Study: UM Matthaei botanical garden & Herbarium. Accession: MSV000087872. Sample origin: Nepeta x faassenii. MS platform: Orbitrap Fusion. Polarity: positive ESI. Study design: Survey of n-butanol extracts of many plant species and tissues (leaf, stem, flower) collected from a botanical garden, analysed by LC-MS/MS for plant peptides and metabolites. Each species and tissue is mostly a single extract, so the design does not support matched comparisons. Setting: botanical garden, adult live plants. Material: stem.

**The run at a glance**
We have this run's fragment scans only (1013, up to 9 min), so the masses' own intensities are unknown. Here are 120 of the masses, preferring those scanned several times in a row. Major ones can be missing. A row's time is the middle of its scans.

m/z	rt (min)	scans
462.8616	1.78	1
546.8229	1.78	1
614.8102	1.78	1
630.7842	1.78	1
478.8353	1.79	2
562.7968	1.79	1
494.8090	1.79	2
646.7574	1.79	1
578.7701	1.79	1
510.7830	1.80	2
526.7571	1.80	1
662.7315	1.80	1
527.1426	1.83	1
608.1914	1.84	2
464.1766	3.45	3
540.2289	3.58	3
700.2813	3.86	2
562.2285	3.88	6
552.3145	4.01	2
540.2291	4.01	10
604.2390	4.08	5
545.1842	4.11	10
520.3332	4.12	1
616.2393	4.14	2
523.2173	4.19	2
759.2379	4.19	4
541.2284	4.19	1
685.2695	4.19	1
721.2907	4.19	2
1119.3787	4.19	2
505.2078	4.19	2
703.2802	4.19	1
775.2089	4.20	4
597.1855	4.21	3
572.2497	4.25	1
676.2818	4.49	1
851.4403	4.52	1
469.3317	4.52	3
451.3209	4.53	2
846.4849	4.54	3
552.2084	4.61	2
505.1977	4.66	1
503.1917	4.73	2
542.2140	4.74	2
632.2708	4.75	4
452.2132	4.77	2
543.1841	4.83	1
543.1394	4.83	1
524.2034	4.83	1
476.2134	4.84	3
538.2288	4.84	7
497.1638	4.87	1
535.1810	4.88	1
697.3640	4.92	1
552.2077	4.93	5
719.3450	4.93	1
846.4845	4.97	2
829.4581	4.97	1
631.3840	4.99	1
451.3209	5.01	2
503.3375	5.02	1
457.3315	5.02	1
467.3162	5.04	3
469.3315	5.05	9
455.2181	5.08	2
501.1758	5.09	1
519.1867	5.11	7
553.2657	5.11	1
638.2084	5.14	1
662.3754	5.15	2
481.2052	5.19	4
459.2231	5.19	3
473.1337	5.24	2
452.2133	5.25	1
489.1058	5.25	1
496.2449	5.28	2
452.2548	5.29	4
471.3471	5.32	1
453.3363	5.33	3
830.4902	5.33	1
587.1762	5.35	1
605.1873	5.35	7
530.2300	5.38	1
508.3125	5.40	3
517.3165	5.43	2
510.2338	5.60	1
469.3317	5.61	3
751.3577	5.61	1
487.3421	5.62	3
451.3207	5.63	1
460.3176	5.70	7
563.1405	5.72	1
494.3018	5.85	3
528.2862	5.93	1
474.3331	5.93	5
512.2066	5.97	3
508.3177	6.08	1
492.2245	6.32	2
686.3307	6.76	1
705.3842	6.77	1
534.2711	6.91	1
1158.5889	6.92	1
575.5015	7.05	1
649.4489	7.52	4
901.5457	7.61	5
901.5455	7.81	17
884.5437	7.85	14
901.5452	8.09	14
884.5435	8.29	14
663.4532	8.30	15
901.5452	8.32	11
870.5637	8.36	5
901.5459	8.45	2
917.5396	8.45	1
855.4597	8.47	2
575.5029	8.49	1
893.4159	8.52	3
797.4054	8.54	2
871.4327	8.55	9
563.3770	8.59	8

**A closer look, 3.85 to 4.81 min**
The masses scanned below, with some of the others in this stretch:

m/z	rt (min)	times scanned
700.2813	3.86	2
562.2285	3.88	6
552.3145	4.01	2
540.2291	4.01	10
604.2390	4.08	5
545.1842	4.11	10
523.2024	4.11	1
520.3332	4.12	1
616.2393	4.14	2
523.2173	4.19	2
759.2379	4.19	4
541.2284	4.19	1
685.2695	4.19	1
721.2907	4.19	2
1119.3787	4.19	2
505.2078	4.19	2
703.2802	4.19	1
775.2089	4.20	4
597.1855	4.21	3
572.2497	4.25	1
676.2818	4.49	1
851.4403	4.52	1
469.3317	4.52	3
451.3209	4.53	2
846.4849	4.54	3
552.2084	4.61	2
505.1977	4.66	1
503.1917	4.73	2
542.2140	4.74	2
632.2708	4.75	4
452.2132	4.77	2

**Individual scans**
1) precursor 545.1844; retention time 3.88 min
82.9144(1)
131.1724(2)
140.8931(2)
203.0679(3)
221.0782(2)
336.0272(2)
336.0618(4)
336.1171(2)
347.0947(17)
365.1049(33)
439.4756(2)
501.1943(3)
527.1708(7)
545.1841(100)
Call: Assigned product ions: 501.1943 C21H34NaO12+, 365.1049 C12H22NaO11+, 347.0947 C12H20NaO10+, 203.0679 C10H12NaO3+. Ion C22H34NaO14+, likely [M+Na]+ of C22H34O14; structure open.
Candidates for C22H34O14 [M+Na]+, with the chance of each: 0.15 CC1CCC2C(C(=O)O)=COC(OC3OC(COC4OC(CO)C(O)C(O)C4O)C(O)C(O)C3O)C12 | 0.85 other

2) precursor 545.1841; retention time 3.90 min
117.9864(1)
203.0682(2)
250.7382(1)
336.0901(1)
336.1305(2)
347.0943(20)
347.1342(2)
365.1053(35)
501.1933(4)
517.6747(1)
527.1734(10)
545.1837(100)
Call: Fragments: 527.1734 C22H32NaO13+, 501.1933 C21H34NaO12+, 365.1053 C12H22NaO11+, 347.0943 C12H20NaO10+. Ion C22H34NaO14+, likely [M+Na]+ of C22H34O14; structure open.
Candidates for C22H34O14 [M+Na]+, with the chance of each: 0.15 CC1CCC2C(C(=O)O)=COC(OC3OC(COC4OC(CO)C(O)C(O)C4O)C(O)C(O)C3O)C12 | 0.85 other

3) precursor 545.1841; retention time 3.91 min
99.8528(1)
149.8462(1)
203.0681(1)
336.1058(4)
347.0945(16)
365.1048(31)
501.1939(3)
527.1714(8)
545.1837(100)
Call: Fragments: 527.1714 C22H32NaO13+, 365.1048 C12H22NaO11+, 347.0945 C12H20NaO10+. Ion C22H34NaO14+, likely [M+Na]+ of C22H34O14; structure open.
Candidates for C22H34O14 [M+Na]+, with the chance of each: 0.15 CC1CCC2C(C(=O)O)=COC(OC3OC(COC4OC(CO)C(O)C(O)C4O)C(O)C(O)C3O)C12 | 0.85 other

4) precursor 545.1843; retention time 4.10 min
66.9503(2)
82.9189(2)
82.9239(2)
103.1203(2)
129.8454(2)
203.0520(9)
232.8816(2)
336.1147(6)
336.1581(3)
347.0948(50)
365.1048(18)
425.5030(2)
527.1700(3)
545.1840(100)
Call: Assigned ions: 365.1048 C12H22NaO11+, 347.0948 C12H20NaO10+, 203.0520 C6H12NaO6+. Ion C22H34NaO14+, likely [M+Na]+ of C22H34O14; structure open.
Candidates for C22H34O14 [M+Na]+, with the chance of each: 0.25 CC1CCC2C(C(=O)O)=COC(OC3OC(COC4OC(CO)C(O)C(O)C4O)C(O)C(O)C3O)C12 | 0.04 CC1CCC2C(C(=O)O)=COC(OC3OC(CO)C(O)C(OC4OC(CO)C(O)C(O)C4O)C3O)C12 (in silico) | 0.71 other

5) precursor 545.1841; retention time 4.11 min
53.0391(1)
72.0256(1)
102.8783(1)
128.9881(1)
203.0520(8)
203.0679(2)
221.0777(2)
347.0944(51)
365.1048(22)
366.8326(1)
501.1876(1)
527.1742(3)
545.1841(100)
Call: Peaks explained: 365.1048 C12H22NaO11+, 347.0944 C12H20NaO10+, 203.0520 C6H12NaO6+. Ion C22H34NaO14+, likely [M+Na]+ of C22H34O14; structure open.
Candidates for C22H34O14 [M+Na]+, with the chance of each: 0.25 CC1CCC2C(C(=O)O)=COC(OC3OC(COC4OC(CO)C(O)C(O)C4O)C(O)C(O)C3O)C12 | 0.04 CC1CCC2C(C(=O)O)=COC(OC3OC(CO)C(O)C(OC4OC(CO)C(O)C(O)C4O)C3O)C12 (in silico) | 0.71 other

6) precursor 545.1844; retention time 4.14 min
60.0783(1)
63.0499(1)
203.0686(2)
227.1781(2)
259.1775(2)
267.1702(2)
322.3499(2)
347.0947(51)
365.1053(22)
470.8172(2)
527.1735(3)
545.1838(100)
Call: Fragment formulas: 527.1735 C22H32NaO13+, 365.1053 C12H22NaO11+, 347.0947 C12H20NaO10+. Ion C22H34NaO14+, likely [M+Na]+ of C22H34O14; structure open.
Candidates for C22H34O14 [M+Na]+, with the chance of each: 0.25 CC1CCC2C(C(=O)O)=COC(OC3OC(COC4OC(CO)C(O)C(O)C4O)C(O)C(O)C3O)C12 | 0.04 CC1CCC2C(C(=O)O)=COC(OC3OC(CO)C(O)C(OC4OC(CO)C(O)C(O)C4O)C3O)C12 (in silico) | 0.71 other

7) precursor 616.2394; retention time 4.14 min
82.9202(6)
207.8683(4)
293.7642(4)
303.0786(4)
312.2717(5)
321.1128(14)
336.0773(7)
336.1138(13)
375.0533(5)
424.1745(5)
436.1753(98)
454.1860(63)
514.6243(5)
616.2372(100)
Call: Precursor loses C6H10O5 to 454.1860, C6H12O6 to 436.1753. Assigned ions: 454.1860 C25H28NO7+, 436.1753 C25H26NO6+. Ion formula probably C31H38NO12+.

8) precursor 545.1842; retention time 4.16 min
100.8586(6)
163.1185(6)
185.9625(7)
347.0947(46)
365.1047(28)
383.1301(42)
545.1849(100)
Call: Fragment formulas: 383.1301 C16H24NaO9+, 365.1047 C12H22NaO11+, 347.0947 C12H20NaO10+. Ion formula C22H34NaO14+; adduct and structure open.
Candidates for C22H34O14 [M+Na]+, with the chance of each: 0.14 CC1CCC2C(C(=O)O)=COC(OC3OC(COC4OC(CO)C(O)C(O)C4O)C(O)C(O)C3O)C12 | 0.07 CC=C1CC(CC(=O)OC)=COC1OC1OC(COC2OC(CO)C(O)C(O)C2O)C(O)C(O)C1O | 0.79 other

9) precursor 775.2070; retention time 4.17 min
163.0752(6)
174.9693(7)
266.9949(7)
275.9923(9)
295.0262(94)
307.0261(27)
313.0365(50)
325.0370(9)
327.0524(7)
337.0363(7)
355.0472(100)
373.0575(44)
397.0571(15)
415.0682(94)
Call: Ion formula C36H39O19+; adduct and structure open. A better scan would help confirm this.

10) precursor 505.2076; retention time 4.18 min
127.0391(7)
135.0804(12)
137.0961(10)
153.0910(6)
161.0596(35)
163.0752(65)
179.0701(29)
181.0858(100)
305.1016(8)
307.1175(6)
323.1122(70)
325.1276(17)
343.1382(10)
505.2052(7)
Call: Fragments: 323.1122 C16H19O7+, 181.0858 C10H13O3+, 163.0752 C10H11O2+. Ion formula probably C26H33O10+.

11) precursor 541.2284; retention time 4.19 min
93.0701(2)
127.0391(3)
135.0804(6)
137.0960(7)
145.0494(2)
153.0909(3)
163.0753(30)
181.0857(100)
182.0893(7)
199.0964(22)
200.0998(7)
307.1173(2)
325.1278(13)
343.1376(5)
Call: Peaks explained: 325.1278 C16H21O7+, 199.0964 C10H15O4+, 181.0857 C10H13O3+, 163.0753 C10H11O2+. Ion formula probably C26H37O12+.

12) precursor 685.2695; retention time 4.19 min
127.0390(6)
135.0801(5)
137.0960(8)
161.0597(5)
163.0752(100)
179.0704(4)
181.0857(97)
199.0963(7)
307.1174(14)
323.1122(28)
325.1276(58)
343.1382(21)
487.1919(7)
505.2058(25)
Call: Fragment formulas: 505.2058 C26H33O10+, 343.1382 C16H23O8+, 325.1276 C16H21O7+, 323.1122 C16H19O7+, 181.0857 C10H13O3+, 163.0752 C10H11O2+. Ion formula C32H45O16+; adduct and structure open.

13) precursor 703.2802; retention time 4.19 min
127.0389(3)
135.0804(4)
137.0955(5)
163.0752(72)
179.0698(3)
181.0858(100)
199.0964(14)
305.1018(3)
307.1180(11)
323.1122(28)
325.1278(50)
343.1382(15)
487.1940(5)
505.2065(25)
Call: Assigned ions: 325.1278 C16H21O7+, 323.1122 C16H19O7+, 181.0858 C10H13O3+, 163.0752 C10H11O2+. Ion formula probably C32H47O17+. Class: Prenol lipids.

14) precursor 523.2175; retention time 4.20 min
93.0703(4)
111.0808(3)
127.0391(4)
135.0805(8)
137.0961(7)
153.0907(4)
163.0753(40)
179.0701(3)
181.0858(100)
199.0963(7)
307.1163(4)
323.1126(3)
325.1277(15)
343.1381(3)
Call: Fragments: 325.1277 C16H21O7+, 199.0963 C10H15O4+, 181.0858 C10H13O3+, 163.0753 C10H11O2+, 137.0961 C9H13O+, 135.0805 C9H11O+. Ion formula C26H35O11+; adduct and structure open.

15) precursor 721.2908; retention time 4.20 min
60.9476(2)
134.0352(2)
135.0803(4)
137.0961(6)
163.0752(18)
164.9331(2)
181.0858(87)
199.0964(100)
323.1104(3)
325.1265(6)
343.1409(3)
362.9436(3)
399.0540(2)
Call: Fragments: 199.0964 C10H15O4+, 181.0858 C10H13O3+, 163.0752 C10H11O2+, 137.0961 C9H13O+, 135.0803 C9H11O+. Ion formula C32H49O18+; adduct and structure open.

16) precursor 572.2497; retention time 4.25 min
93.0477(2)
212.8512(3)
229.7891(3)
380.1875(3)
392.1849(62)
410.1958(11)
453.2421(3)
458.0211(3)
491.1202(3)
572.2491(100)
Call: Precursor loses C6H10O5 to 410.1958, C6H12O6 to 392.1849. Fragment formulas: 410.1958 C24H28NO5+, 392.1849 C24H26NO4+, 380.1875 C23H26NO4+. Ion formula probably C30H38NO10+.

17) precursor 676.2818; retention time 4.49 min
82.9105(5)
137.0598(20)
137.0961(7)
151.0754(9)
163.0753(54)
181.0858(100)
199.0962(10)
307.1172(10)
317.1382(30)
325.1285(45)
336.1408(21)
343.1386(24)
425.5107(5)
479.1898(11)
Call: Assigned product ions: 325.1285 C16H21O7+, 181.0858 C10H13O3+, 163.0753 C10H11O2+. Ion C30H46NO16+, likely [M+NH4]+ of C30H42O16; structure open. Class: Prenol lipids.

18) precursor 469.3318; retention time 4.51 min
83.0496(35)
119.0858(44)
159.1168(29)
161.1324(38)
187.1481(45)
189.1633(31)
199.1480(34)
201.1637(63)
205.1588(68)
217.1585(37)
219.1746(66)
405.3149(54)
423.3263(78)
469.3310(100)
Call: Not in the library, but it fragments like a known compound (C=C(C)C1CCC2(C(=O)O)CCC3(C)C(CCC4C5(C)CCC(=O)C(C)(C)C5C(O)CC43C)C12) offset by -2.0157 = -H2. (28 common, 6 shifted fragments) So [M+H]+ of C30H44O4. The formula is firmer than the structure.

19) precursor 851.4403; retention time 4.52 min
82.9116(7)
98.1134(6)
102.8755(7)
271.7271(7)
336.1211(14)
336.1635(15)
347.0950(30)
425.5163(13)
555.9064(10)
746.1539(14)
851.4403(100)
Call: Ion formula probably C42H68NaO16+.

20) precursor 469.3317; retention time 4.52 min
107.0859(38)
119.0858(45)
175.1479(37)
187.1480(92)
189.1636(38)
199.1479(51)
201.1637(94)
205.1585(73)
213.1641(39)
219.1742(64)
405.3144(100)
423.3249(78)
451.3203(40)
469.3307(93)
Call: Fragments: 405.3144 C29H41O+, 205.1585 C14H21O+, 201.1637 C15H21+, 187.1480 C14H19+. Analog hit: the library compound | C=C(C)C1CCC2(C(=O)O)CCC3(C)C(CCC4C5(C)CCC(=O)C(C)(C)C5C(O)CC43C)C12 | [M+H]+ | delta -2.0157 | -H2. (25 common, 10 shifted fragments) That gives C30H44O4 ([M+H]+). Most simply two fewer hydrogens (one more ring or double bond), position undetermined. The link is tentative.

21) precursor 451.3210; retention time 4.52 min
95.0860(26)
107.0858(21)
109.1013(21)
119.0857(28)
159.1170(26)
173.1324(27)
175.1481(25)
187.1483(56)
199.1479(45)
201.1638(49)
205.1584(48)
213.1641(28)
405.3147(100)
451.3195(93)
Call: Comes out with scan 18, and the two masses fit one molecule, C30H44O4, as [M+H]+ there and [M+H-H2O]+ here. The ion is then C30H43O3+.

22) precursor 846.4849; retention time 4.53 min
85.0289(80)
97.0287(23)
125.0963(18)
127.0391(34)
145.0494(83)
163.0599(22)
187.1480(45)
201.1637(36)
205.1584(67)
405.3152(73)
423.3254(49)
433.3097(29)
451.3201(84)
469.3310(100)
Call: Assigned product ions: 469.3310 C30H45O4+, 451.3201 C30H43O3+, 145.0494 C6H9O4+. Ion C42H72NO16+, likely [M+NH4]+ of C42H68O16; structure open. Class: Prenol lipids.

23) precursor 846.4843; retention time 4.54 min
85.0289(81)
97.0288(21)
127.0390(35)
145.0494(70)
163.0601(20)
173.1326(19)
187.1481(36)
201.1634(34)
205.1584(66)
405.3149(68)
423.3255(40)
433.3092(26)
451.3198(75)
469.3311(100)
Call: Assigned ions: 469.3311 C30H45O4+, 451.3198 C30H43O3+, 145.0494 C6H9O4+, 85.0289 C4H5O2+. Ion C42H72NO16+, likely [M+NH4]+ of C42H68O16; structure open. Class: Prenol lipids.

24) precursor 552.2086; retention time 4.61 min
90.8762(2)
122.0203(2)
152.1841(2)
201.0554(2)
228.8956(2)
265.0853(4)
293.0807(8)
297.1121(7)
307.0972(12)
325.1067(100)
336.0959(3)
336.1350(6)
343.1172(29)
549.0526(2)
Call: Fragments: 343.1172 C19H19O6+, 325.1067 C19H17O5+, 297.1121 C18H17O4+, 293.0807 C18H13O4+. Ion C26H34NO12+, likely [M+NH4]+ of C26H30O12; structure open.
Candidates for C26H30O12 [M+NH4]+, with the chance of each: 0.06 COc1cc(C2Oc3c(OC)cc(C=CC(=O)OC4OC(CO)C(O)C(O)C4O)cc3C2CO)ccc1O (in silico) | 0.04 Aegineoside, COc1cc(C2Oc3c(OC)cc(C=CC(=O)O)cc3C2CO)ccc1OC1OC(CO)C(O)C(O)C1O | 0.90 other

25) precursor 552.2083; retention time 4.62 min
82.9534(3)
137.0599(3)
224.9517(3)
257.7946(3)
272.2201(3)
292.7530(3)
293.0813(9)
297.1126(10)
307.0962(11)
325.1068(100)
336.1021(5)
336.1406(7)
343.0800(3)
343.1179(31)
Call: Assigned ions: 343.1179 C19H19O6+, 325.1068 C19H17O5+. Ion C26H34NO12+, likely [M+NH4]+ of C26H30O12; structure open.
Candidates for C26H30O12 [M+NH4]+, with the chance of each: 0.06 COc1cc(C2Oc3c(OC)cc(C=CC(=O)OC4OC(CO)C(O)C(O)C4O)cc3C2CO)ccc1O (in silico) | 0.04 Aegineoside, COc1cc(C2Oc3c(OC)cc(C=CC(=O)O)cc3C2CO)ccc1OC1OC(CO)C(O)C(O)C1O | 0.90 other

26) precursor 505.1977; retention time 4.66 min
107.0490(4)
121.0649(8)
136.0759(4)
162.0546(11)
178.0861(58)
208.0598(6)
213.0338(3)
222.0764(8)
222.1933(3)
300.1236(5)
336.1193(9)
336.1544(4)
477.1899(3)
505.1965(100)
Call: Ion formula probably C26H31O10+. The selected precursor is its M+2 isotope peak.

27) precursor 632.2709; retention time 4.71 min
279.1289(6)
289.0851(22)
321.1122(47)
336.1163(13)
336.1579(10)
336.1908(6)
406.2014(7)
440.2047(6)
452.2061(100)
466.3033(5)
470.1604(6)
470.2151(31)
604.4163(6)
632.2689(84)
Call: Precursor loses C6H12O6 to 452.2061. Ion C32H42NO12+, likely [M+H]+ of C32H41NO12; structure open.

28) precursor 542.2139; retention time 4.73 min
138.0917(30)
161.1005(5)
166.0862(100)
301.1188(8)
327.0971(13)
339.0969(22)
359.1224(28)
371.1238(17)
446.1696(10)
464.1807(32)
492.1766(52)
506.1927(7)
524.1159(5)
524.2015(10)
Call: Fragments: 492.1766 C26H26N3O7+, 464.1807 C25H26N3O6+, 359.1224 C18H19N2O6+, 339.0969 C18H15N2O5+, 166.0862 C9H12NO2+, 138.0917 C8H12NO+. Ion C27H32N3O9+, likely [M+H]+ of C27H31N3O9; structure open.

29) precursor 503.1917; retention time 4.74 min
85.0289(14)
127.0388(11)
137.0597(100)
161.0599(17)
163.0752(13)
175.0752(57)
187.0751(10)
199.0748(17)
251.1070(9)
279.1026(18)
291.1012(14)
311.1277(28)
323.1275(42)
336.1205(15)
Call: Fragment formulas: 323.1275 C20H19O4+, 311.1277 C19H19O4+, 175.0752 C11H11O2+, 137.0597 C8H9O2+. Ion formula C26H31O10+; adduct and structure open.

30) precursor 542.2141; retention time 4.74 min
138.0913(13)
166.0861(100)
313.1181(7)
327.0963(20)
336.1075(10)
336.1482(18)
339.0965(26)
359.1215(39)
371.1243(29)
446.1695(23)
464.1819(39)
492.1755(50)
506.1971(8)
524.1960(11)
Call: Peaks explained: 492.1755 C26H26N3O7+, 166.0861 C9H12NO2+. Ion C27H32N3O9+, likely [M+H]+ of C27H31N3O9; structure open.

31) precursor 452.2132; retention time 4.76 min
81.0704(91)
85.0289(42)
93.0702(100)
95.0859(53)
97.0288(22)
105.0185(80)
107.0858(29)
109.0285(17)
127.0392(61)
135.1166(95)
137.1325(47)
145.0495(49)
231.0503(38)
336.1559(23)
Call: Fragments: 135.1166 C10H15+, 93.0702 C7H9+. Ion C19H34NO11+, likely [M+NH4]+ of C19H30O11; structure open.

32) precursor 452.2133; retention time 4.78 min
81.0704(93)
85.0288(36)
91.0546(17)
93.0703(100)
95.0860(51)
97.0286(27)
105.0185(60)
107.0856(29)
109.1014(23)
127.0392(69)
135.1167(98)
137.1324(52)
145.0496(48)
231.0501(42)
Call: Fragment formulas: 135.1167 C10H15+, 93.0703 C7H9+, 81.0704 C6H9+. Ion C19H34NO11+, likely [M+NH4]+ of C19H30O11; structure open.

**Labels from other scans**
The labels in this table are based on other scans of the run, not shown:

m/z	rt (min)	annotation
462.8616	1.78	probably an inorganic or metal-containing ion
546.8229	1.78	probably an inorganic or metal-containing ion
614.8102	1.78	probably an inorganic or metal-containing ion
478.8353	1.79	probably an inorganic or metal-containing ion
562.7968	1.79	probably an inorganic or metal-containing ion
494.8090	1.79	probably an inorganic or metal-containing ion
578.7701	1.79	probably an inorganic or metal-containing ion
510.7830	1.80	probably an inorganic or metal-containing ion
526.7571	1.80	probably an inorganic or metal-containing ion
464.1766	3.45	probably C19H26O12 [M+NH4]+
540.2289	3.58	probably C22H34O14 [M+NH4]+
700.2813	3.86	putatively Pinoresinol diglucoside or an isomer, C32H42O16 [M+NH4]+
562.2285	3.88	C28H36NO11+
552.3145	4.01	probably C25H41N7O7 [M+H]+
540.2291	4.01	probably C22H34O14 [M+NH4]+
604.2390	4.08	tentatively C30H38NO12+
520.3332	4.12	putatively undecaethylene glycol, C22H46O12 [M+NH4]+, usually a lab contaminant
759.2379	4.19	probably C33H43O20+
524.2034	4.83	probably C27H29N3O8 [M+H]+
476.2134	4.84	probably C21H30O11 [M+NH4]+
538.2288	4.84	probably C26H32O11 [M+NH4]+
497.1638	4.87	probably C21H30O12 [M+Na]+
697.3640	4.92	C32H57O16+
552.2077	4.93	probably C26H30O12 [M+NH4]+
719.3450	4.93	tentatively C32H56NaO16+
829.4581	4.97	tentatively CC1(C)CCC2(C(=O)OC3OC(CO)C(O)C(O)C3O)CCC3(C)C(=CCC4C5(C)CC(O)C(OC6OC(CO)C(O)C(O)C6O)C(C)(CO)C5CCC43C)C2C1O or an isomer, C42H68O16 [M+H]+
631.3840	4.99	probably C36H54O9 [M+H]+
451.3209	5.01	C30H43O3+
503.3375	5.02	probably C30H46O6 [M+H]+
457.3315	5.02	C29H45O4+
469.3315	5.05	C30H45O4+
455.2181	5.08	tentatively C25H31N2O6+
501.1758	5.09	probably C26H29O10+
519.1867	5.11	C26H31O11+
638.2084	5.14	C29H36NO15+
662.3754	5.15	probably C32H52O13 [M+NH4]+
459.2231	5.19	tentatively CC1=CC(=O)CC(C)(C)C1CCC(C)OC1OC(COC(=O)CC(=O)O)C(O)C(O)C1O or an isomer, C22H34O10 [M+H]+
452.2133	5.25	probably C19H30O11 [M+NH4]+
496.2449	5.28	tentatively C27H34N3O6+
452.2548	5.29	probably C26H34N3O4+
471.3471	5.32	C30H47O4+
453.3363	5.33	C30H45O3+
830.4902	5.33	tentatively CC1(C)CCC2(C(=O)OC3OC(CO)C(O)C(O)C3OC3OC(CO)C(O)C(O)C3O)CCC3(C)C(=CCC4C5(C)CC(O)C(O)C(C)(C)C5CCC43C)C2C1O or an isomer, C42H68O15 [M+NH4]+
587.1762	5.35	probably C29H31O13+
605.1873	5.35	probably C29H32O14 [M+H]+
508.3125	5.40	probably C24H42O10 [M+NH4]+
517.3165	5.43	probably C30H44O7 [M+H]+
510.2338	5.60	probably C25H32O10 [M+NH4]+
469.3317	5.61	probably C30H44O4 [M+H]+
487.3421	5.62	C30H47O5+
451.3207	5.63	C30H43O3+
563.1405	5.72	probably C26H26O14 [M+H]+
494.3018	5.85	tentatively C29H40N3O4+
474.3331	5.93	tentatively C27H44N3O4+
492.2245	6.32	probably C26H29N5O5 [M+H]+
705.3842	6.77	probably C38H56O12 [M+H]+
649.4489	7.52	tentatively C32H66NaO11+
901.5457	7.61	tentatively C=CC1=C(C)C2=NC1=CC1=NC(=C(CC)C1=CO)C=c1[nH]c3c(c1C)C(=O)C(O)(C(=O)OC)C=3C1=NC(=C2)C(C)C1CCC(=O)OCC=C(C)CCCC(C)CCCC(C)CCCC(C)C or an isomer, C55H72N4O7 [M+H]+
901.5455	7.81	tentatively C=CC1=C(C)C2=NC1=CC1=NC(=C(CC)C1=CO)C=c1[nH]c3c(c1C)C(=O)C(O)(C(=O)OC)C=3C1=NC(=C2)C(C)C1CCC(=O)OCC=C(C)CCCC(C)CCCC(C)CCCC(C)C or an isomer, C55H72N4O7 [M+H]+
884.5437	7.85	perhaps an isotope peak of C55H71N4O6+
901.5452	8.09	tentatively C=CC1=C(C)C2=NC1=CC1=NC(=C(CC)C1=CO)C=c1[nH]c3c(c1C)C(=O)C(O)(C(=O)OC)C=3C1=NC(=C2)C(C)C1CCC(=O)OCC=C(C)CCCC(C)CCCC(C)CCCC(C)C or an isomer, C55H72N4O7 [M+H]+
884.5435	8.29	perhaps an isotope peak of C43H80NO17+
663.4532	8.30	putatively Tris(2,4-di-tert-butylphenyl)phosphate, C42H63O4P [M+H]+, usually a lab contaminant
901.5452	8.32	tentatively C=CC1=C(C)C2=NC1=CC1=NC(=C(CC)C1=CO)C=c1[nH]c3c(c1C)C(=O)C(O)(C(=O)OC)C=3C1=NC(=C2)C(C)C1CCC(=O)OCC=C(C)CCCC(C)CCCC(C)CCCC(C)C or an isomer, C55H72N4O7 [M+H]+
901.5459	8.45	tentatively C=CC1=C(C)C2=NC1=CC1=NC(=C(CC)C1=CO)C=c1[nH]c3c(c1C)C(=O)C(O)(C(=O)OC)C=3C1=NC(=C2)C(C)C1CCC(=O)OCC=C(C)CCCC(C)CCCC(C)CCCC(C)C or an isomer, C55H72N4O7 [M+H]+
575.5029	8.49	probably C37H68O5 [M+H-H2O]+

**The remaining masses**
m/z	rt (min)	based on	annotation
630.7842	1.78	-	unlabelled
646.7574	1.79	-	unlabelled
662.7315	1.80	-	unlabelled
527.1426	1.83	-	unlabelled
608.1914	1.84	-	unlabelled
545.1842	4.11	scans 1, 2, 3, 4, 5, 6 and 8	probably C22H34O14 [M+Na]+
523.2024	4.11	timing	probably [M+H]+ of the molecule that gives 545.1842 (C22H34O14)
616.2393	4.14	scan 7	tentatively C31H38NO12+
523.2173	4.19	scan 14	C26H35O11+
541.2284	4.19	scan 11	tentatively C26H37O12+
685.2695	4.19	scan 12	C32H45O16+
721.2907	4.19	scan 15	C32H49O18+
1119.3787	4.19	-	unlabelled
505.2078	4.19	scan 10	tentatively C26H33O10+
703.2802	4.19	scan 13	tentatively C32H47O17+
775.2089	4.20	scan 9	probably C36H39O19+
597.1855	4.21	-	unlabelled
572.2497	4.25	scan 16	tentatively C30H38NO10+
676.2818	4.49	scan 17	probably C30H42O16 [M+NH4]+
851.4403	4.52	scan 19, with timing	probably [M+Na]+ of the molecule that gives 846.4849 (C42H68O16)
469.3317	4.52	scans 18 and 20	probably C30H44O4 [M+H]+
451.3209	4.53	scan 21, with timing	probably [M+H-H2O]+ of the molecule that gives 469.3317 (C30H44O4)
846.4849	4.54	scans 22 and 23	probably C42H68O16 [M+NH4]+
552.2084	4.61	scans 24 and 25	probably C26H30O12 [M+NH4]+
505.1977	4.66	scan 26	perhaps an isotope peak of C26H31O10+
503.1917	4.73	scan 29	C26H31O10+
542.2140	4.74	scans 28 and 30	probably C27H31N3O9 [M+H]+
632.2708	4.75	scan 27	probably C32H41NO12 [M+H]+
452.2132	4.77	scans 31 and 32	probably C19H30O11 [M+NH4]+
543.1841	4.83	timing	probably [M+Na]+ of the molecule that gives 538.2288 (C26H32O11)
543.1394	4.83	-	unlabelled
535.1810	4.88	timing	probably [M+H]+ of the molecule that gives 552.2077 (C26H30O12)
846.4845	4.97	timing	probably [M+NH4]+ of the molecule that gives 829.4581 (C42H68O16)
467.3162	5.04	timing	probably [M+H-2H2O]+ of the molecule that gives 503.3375 (C30H46O6)
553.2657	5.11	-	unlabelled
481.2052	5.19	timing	probably [M+Na]+ of the molecule that gives 459.2231 (C22H34O10)
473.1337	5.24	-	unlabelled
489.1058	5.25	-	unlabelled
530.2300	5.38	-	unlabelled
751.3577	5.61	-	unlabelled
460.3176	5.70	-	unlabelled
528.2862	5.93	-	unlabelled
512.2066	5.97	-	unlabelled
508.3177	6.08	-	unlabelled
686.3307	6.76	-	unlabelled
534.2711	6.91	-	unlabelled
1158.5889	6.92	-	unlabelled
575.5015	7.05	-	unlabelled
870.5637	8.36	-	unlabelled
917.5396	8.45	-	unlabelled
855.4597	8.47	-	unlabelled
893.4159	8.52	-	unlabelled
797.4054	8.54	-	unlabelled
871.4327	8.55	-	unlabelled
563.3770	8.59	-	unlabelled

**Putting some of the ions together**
- At 4.11 min, 2 masses probably come from one molecule, C22H34O14: 545.1842 [M+Na]+ and 523.2024 [M+H]+.
- At 4.52 min, 2 masses probably come from one molecule, C30H44O4: 469.3317 [M+H]+ and 451.3209 [M+H-H2O]+.
- At 4.54 min, 2 masses probably come from one molecule, C42H68O16: 846.4849 [M+NH4]+ and 851.4403 [M+Na]+.
- At 4.84 min, 2 masses probably come from one molecule, C26H32O11: 538.2288 [M+NH4]+ and 543.1841 [M+Na]+.
- At 4.93 min, 2 masses probably come from one molecule, C26H30O12: 552.2077 [M+NH4]+ and 535.1810 [M+H]+.
- At 4.97 min, 2 masses probably come from one molecule, tentatively CC1(C)CCC2(C(=O)OC3OC(CO)C(O)C(O)C3O)CCC3(C)C(=CCC4C5(C)CC(O)C(OC6OC(CO)C(O)C(O)C6O)C(C)(CO)C5CCC43C)C2C1O or an isomer (C42H68O16): 829.4581 [M+H]+ and 846.4845 [M+NH4]+.
- At 5.02 min, 2 masses probably come from one molecule, C30H46O6: 503.3375 [M+H]+ and 467.3162 [M+H-2H2O]+.
- At 5.19 min, 2 masses probably come from one molecule, tentatively CC1=CC(=O)CC(C)(C)C1CCC(C)OC1OC(COC(=O)CC(=O)O)C(O)C(O)C1O or an isomer (C22H34O10): 459.2231 [M+H]+ and 481.2052 [M+Na]+.